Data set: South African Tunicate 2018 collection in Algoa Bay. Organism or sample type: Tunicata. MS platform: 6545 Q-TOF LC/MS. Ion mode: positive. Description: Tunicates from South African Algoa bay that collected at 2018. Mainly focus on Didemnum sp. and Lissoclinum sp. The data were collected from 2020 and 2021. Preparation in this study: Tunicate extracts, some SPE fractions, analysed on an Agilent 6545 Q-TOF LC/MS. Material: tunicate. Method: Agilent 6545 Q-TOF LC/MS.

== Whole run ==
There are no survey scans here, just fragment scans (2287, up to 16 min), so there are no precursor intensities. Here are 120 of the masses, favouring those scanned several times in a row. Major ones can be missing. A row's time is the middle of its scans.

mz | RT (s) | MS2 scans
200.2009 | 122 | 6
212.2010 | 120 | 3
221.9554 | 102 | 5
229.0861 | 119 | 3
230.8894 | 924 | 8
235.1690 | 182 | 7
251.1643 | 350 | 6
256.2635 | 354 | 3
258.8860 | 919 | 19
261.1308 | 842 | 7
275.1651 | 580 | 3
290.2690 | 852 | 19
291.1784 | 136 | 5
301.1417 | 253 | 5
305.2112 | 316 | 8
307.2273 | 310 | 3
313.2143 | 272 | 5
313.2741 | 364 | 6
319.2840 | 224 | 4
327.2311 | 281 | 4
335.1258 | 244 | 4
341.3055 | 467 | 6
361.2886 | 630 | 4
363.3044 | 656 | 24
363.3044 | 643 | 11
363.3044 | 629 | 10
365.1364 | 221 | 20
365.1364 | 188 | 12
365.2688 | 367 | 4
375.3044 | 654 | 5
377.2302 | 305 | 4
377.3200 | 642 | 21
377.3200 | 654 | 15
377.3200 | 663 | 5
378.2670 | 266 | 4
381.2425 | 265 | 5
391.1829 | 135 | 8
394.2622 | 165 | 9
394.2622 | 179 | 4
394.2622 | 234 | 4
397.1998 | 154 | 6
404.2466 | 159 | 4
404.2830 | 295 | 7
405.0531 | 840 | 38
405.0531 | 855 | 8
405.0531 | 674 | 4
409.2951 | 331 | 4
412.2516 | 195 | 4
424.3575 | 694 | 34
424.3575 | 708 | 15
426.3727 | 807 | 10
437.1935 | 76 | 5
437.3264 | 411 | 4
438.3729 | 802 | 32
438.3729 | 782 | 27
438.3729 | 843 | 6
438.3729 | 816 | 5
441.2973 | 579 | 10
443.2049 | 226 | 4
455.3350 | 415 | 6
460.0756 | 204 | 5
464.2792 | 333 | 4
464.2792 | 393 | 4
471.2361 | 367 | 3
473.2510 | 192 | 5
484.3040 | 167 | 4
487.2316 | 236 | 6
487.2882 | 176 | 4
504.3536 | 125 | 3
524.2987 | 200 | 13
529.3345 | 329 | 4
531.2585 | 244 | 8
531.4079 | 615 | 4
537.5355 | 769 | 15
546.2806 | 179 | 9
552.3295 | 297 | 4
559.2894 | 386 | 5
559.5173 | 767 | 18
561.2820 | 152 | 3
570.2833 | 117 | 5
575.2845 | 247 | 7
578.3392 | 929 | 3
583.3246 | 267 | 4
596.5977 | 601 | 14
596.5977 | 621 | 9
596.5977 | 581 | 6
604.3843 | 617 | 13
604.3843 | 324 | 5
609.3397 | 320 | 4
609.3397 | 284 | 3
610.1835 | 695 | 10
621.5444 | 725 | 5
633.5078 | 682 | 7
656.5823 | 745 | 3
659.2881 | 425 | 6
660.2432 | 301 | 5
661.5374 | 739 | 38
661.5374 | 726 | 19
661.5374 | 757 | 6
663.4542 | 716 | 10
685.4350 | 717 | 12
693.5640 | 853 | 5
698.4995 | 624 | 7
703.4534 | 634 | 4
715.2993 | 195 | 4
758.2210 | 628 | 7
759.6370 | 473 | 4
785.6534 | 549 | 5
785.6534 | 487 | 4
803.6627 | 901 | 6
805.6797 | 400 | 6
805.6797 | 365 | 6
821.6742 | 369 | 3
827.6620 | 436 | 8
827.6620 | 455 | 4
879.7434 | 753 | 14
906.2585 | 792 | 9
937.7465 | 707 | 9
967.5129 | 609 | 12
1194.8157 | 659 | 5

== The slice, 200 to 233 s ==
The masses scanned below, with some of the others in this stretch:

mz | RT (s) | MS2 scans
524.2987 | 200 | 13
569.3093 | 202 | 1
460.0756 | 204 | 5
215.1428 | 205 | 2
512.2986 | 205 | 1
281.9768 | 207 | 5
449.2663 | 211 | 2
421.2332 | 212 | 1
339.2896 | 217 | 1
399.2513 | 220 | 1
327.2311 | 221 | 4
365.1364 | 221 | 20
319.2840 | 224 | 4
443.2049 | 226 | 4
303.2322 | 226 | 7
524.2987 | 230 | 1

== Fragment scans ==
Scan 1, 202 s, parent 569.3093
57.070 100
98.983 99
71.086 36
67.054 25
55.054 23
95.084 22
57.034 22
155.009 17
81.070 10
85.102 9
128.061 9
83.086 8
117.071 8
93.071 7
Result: Formula candidates: C26H50O11P+, score 0.64. The first would be C26H49O11P as [M+H]+. Under C26H50O11P+: fragment formulas: 155.009 C3H8O5P+, 98.983 H4O4P+, 93.071 C7H9+, 85.102 C6H13+, 83.086 C6H11+, 81.070 C6H9+, 71.086 C5H11+, 67.054 C5H7+, 57.070 C4H9+, 57.034 C3H5O+, 55.054 C4H7+. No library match.

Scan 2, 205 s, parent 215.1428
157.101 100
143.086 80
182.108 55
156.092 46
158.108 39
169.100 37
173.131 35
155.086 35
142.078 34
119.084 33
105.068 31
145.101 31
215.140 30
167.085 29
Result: Ion formula C15H19O+; adduct and structure open. Estimated probability 1.00.
Annotated peaks: 142.078 = C11H10+•; 143.086 = C11H11+; 145.101 = C11H13+; 155.086 = C12H11+; 156.092 = C12H12+•; 157.101 = C12H13+; 158.108 = C12H14+•; 167.085 = C13H11+; 169.100 = C13H13+; 182.108 = C14H14+•

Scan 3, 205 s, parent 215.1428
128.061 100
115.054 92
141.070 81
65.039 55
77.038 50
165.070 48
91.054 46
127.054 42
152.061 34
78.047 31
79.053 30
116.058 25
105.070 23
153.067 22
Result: Ion formula C15H19O+; adduct and structure open. Estimated probability 0.97.
Annotated peaks: 65.039 = C5H5+; 77.038 = C6H5+; 78.047 = C6H6+•; 91.054 = C7H7+; 105.070 = C8H9+; 115.054 = C9H7+; 127.054 = C10H7+; 128.061 = C10H8+•; 141.070 = C11H9+

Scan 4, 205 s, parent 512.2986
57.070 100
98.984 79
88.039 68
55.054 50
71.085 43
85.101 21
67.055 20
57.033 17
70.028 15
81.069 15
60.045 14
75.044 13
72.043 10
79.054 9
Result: Formula candidates: C23H47NO9P+, score 0.62. The first would be C23H46NO9P as [M+H]+. Under C23H47NO9P+: fragments: 98.984 H4O4P+, 88.039 C3H6NO2+, 85.101 C6H13+, 81.069 C6H9+, 79.054 C6H7+, 75.044 C3H7O2+, 72.043 C3H6NO+, 71.085 C5H11+, 70.028 C3H4NO+, 67.055 C5H7+, 60.045 C2H6NO+, 57.070 C4H9+, 57.033 C3H5O+, 55.054 C4H7+. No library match.

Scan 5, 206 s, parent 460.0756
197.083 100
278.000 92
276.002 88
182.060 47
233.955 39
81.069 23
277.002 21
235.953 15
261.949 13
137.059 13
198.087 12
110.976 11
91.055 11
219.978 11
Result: Low-mass fragments fit 91.055 C7H7+, 81.069 C6H9+. No formula scored well. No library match.

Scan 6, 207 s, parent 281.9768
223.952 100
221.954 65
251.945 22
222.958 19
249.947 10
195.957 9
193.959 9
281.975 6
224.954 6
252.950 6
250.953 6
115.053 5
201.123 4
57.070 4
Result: Likely inorganic or metal-containing ion. Estimated probability 0.80.

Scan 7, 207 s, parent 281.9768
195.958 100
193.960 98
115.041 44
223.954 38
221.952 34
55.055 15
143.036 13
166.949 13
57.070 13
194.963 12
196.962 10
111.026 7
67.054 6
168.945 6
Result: Likely inorganic or metal-containing ion. Estimated probability 0.80.

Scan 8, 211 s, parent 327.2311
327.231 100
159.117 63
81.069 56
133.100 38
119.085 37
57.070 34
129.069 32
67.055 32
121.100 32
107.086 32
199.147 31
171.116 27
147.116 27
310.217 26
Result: Tentative composition C22H31O2+. Estimated probability 0.66.
Annotated peaks: 57.070 = C4H9+; 67.055 = C5H7+; 81.069 = C6H9+; 107.086 = C8H11+; 119.085 = C9H11+; 121.100 = C9H13+; 129.069 = C10H9+; 133.100 = C10H13+; 147.116 = C11H15+; 159.117 = C12H15+; 199.147 = C15H19+; 327.231 = C22H31O2+ precursor

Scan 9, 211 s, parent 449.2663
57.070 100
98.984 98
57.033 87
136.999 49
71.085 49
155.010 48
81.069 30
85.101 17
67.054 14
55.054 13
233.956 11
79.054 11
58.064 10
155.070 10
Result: Tentative composition C22H42O7P+. Estimated probability 0.54.
Annotated peaks: 55.054 = C4H7+; 57.033 = C3H5O+; 57.070 = C4H9+; 67.054 = C5H7+; 71.085 = C5H11+; 79.054 = C6H7+; 85.101 = C6H13+; 98.984 = H4O4P+; 136.999 = C3H6O4P+; 155.010 = C3H8O5P+; 155.070 = C8H11O3+

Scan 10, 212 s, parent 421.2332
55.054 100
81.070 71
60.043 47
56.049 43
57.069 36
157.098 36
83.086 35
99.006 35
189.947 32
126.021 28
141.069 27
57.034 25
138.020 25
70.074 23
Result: Likely Tri(butoxyethyl)phosphate, CCCCOCCOP(=O)(OCCOCCCC)OCCOCCCC (C18H39O7P, [M+Na]+). This scan alone may not settle the call. Estimated probability 0.80.
Chance of each structure for C18H39O7P [M+Na]+: Tri(butoxyethyl)phosphate, CCCCOCCOP(=O)(OCCOCCCC)OCCOCCCC, p=0.80; not listed, p=0.20
Annotated peaks: 55.054 = C4H7+; 57.034 = C3H5O+; 57.069 = C4H9+; 81.070 = C6H9+; 83.086 = C6H11+; 99.006 = C2H4NaO3+; 141.069 = C11H9+

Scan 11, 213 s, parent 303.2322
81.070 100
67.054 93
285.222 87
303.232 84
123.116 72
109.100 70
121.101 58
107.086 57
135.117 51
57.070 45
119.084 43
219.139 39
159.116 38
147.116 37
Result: Ion formula C20H31O2+; adduct and structure open. Estimated probability 1.00.
Annotated peaks: 57.070 = C4H9+; 67.054 = C5H7+; 81.070 = C6H9+; 107.086 = C8H11+; 109.100 = C8H13+; 121.101 = C9H13+; 123.116 = C9H15+; 135.117 = C10H15+; 147.116 = C11H15+; 159.116 = C12H15+; 285.222 = C20H29O+; 303.232 = C20H31O2+ precursor

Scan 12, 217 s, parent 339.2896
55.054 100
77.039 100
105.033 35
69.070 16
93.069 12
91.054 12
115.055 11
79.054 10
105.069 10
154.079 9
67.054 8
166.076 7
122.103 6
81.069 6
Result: Tentative composition C21H39O3+. Estimated probability 0.85.
Annotated peaks: 55.054 = C4H7+; 67.054 = C5H7+; 69.070 = C5H9+; 77.039 = C6H5+; 79.054 = C6H7+; 81.069 = C6H9+; 91.054 = C7H7+; 93.069 = C7H9+; 105.033 = C7H5O+; 105.069 = C8H9+; 115.055 = C9H7+

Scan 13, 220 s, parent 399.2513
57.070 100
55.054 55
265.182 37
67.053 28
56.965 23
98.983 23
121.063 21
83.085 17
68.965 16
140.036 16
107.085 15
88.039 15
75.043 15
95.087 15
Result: Tentatively Tri(butoxyethyl)phosphate, CCCCOCCOP(=O)(OCCOCCCC)OCCOCCCC (C18H39O7P, [M+H]+).

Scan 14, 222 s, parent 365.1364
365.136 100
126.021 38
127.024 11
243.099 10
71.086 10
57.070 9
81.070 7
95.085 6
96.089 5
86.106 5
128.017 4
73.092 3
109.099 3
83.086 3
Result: Tentative composition C20H22NaO5+.

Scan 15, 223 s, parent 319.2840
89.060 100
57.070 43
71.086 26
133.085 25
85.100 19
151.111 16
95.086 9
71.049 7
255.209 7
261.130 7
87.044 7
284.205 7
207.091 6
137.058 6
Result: [M+H]+ of C18H38O4; a weak lead is Triethylene Glycol Monododecyl Ether, CCCCCCCCCCCCOCCOCCOCCO or something close to it. Estimated probability 0.57.
Chance of each structure for C18H38O4 [M+H]+: Triethylene Glycol Monododecyl Ether, CCCCCCCCCCCCOCCOCCOCCO, p=0.19; 2-[2-[2-(4-methylundecoxy)ethoxy]ethoxy]ethanol, CCCCCCCC(C)CCCOCCOCCOCCO, p=0.06; not listed, p=0.75
Annotated peaks: 57.070 = C4H9+; 71.049 = C4H7O+; 71.086 = C5H11+; 85.100 = C6H13+; 87.044 = C4H7O2+; 95.086 = C7H11+; 151.111 = C10H15O+

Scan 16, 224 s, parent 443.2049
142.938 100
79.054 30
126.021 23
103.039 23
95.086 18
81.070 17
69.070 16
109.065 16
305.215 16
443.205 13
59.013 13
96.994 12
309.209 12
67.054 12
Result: Low-mass fragments fit 103.039 C4H7O3+, 81.070 C6H9+, 79.054 C6H7+, 69.070 C5H9+, 67.054 C5H7+, 59.013 C2H3O2+. No formula scored well. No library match.

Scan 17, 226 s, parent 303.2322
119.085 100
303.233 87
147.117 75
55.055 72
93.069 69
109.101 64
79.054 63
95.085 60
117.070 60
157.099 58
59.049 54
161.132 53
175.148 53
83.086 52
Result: Ion formula C20H31O2+; adduct and structure open. Estimated probability 1.00.
Annotated peaks: 55.055 = C4H7+; 59.049 = C3H7O+; 79.054 = C6H7+; 83.086 = C6H11+; 95.085 = C7H11+; 109.101 = C8H13+; 117.070 = C9H9+; 119.085 = C9H11+; 147.117 = C11H15+; 161.132 = C12H17+; 175.148 = C13H19+; 303.233 = C20H31O2+ precursor

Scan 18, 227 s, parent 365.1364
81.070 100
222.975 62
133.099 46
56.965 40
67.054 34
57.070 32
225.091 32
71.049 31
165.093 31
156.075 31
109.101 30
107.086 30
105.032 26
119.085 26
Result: Tentative composition C20H22NaO5+. This scan alone may not settle the call. Estimated probability 0.77.
Annotated peaks: 57.070 = C4H9+; 67.054 = C5H7+; 71.049 = C4H7O+; 81.070 = C6H9+; 105.032 = C5H6NaO+; 107.086 = C8H11+; 109.101 = C8H13+; 119.085 = C9H11+; 225.091 = C15H13O2+

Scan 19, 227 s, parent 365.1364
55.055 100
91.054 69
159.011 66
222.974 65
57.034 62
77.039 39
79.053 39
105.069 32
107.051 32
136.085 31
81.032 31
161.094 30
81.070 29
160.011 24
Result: Low-mass fragments fit 105.069 C8H9+, 91.054 C7H7+, 81.070 C6H9+, 79.053 C6H7+, 77.039 C6H5+, 57.034 C3H5O+, 55.055 C4H7+. No formula scored well. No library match.

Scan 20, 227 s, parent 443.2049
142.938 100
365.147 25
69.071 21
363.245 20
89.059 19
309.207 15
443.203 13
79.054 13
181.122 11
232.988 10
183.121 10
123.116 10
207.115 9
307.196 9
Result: Low-mass fragments fit 89.059 C4H9O2+, 79.054 C6H7+, 69.071 C5H9+. No formula scored well. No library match.

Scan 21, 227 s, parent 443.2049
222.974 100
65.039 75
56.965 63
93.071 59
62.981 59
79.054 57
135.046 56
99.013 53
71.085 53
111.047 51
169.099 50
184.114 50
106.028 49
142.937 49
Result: Low-mass fragments fit 93.071 C7H9+, 79.054 C6H7+, 71.085 C5H11+, 65.039 C5H5+. No formula scored well. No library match.

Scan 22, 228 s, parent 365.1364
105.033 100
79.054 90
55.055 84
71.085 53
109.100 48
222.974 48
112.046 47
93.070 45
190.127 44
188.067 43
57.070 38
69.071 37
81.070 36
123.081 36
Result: Tentative composition C20H22NaO5+. This scan alone may not settle the call. Estimated probability 0.77.
Annotated peaks: 55.055 = C4H7+; 57.070 = C4H9+; 71.085 = C5H11+; 79.054 = C6H7+; 81.070 = C6H9+; 93.070 = C7H9+; 105.033 = C7H5O+; 123.081 = C8H11O+

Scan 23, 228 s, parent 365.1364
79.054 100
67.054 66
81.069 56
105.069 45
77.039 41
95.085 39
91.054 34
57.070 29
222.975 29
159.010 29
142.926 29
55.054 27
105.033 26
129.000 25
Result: Low-mass fragments fit 105.069 C8H9+, 95.085 C7H11+, 91.054 C7H7+, 79.054 C6H7+, 77.039 C6H5+, 67.054 C5H7+, 57.070 C4H9+, 55.054 C4H7+. No formula scored well. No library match.

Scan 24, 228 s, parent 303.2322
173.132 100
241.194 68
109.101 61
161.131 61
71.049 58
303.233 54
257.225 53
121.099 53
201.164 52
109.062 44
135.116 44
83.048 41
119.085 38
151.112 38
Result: Ion formula C20H31O2+; adduct and structure open. Estimated probability 1.00.
Annotated peaks: 71.049 = C4H7O+; 83.048 = C5H7O+; 109.101 = C8H13+; 119.085 = C9H11+; 151.112 = C10H15O+; 173.132 = C13H17+; 201.164 = C15H21+; 241.194 = C18H25+; 257.225 = C19H29+; 303.233 = C20H31O2+ precursor

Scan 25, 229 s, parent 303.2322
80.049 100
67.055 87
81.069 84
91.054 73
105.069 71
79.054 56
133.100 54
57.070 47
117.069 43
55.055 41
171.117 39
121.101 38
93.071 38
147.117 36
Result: Ion formula C20H31O2+; adduct and structure open.

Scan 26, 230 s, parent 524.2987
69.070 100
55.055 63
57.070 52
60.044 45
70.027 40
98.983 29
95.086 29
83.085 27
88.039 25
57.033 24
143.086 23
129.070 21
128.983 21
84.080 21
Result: Low-mass fragments fit 143.086 C11H11+, 129.070 C10H9+, 95.086 C7H11+, 88.039 C3H6NO2+, 84.080 C5H10N+, 83.085 C6H11+, 69.070 C5H9+, 60.044 C2H6NO+, 57.070 C4H9+, 57.033 C3H5O+, 55.055 C4H7+. No formula scored well. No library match.

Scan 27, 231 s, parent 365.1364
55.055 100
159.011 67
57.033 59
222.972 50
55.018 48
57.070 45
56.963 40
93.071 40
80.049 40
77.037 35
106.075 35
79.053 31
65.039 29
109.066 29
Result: Tentative composition C20H22NaO5+. This scan alone may not settle the call.

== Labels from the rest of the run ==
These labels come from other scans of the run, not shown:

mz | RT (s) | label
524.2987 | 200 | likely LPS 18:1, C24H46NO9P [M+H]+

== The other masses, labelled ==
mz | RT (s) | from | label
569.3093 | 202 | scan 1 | unknown
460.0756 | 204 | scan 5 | unknown
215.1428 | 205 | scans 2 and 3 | C15H19O+
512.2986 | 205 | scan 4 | unknown
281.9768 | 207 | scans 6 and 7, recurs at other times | probably an inorganic or metal-containing ion (perhaps background, or a peak's tail)
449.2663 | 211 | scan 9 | tentatively C22H42O7P+
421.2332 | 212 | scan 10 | likely Tri(butoxyethyl)phosphate, C18H39O7P [M+Na]+, usually a lab contaminant
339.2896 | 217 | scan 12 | tentatively C21H39O3+
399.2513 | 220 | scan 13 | tentatively Tri(butoxyethyl)phosphate, C18H39O7P [M+H]+, usually a lab contaminant
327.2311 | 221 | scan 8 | tentatively C22H31O2+
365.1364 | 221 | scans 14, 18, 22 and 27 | tentatively C20H22NaO5+
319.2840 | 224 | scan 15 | tentatively Triethylene Glycol Monododecyl Ether or an isomer, C18H38O4 [M+H]+, usually a lab contaminant
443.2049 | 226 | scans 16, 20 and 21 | unknown
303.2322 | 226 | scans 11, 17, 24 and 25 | C20H31O2+
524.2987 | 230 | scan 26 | unknown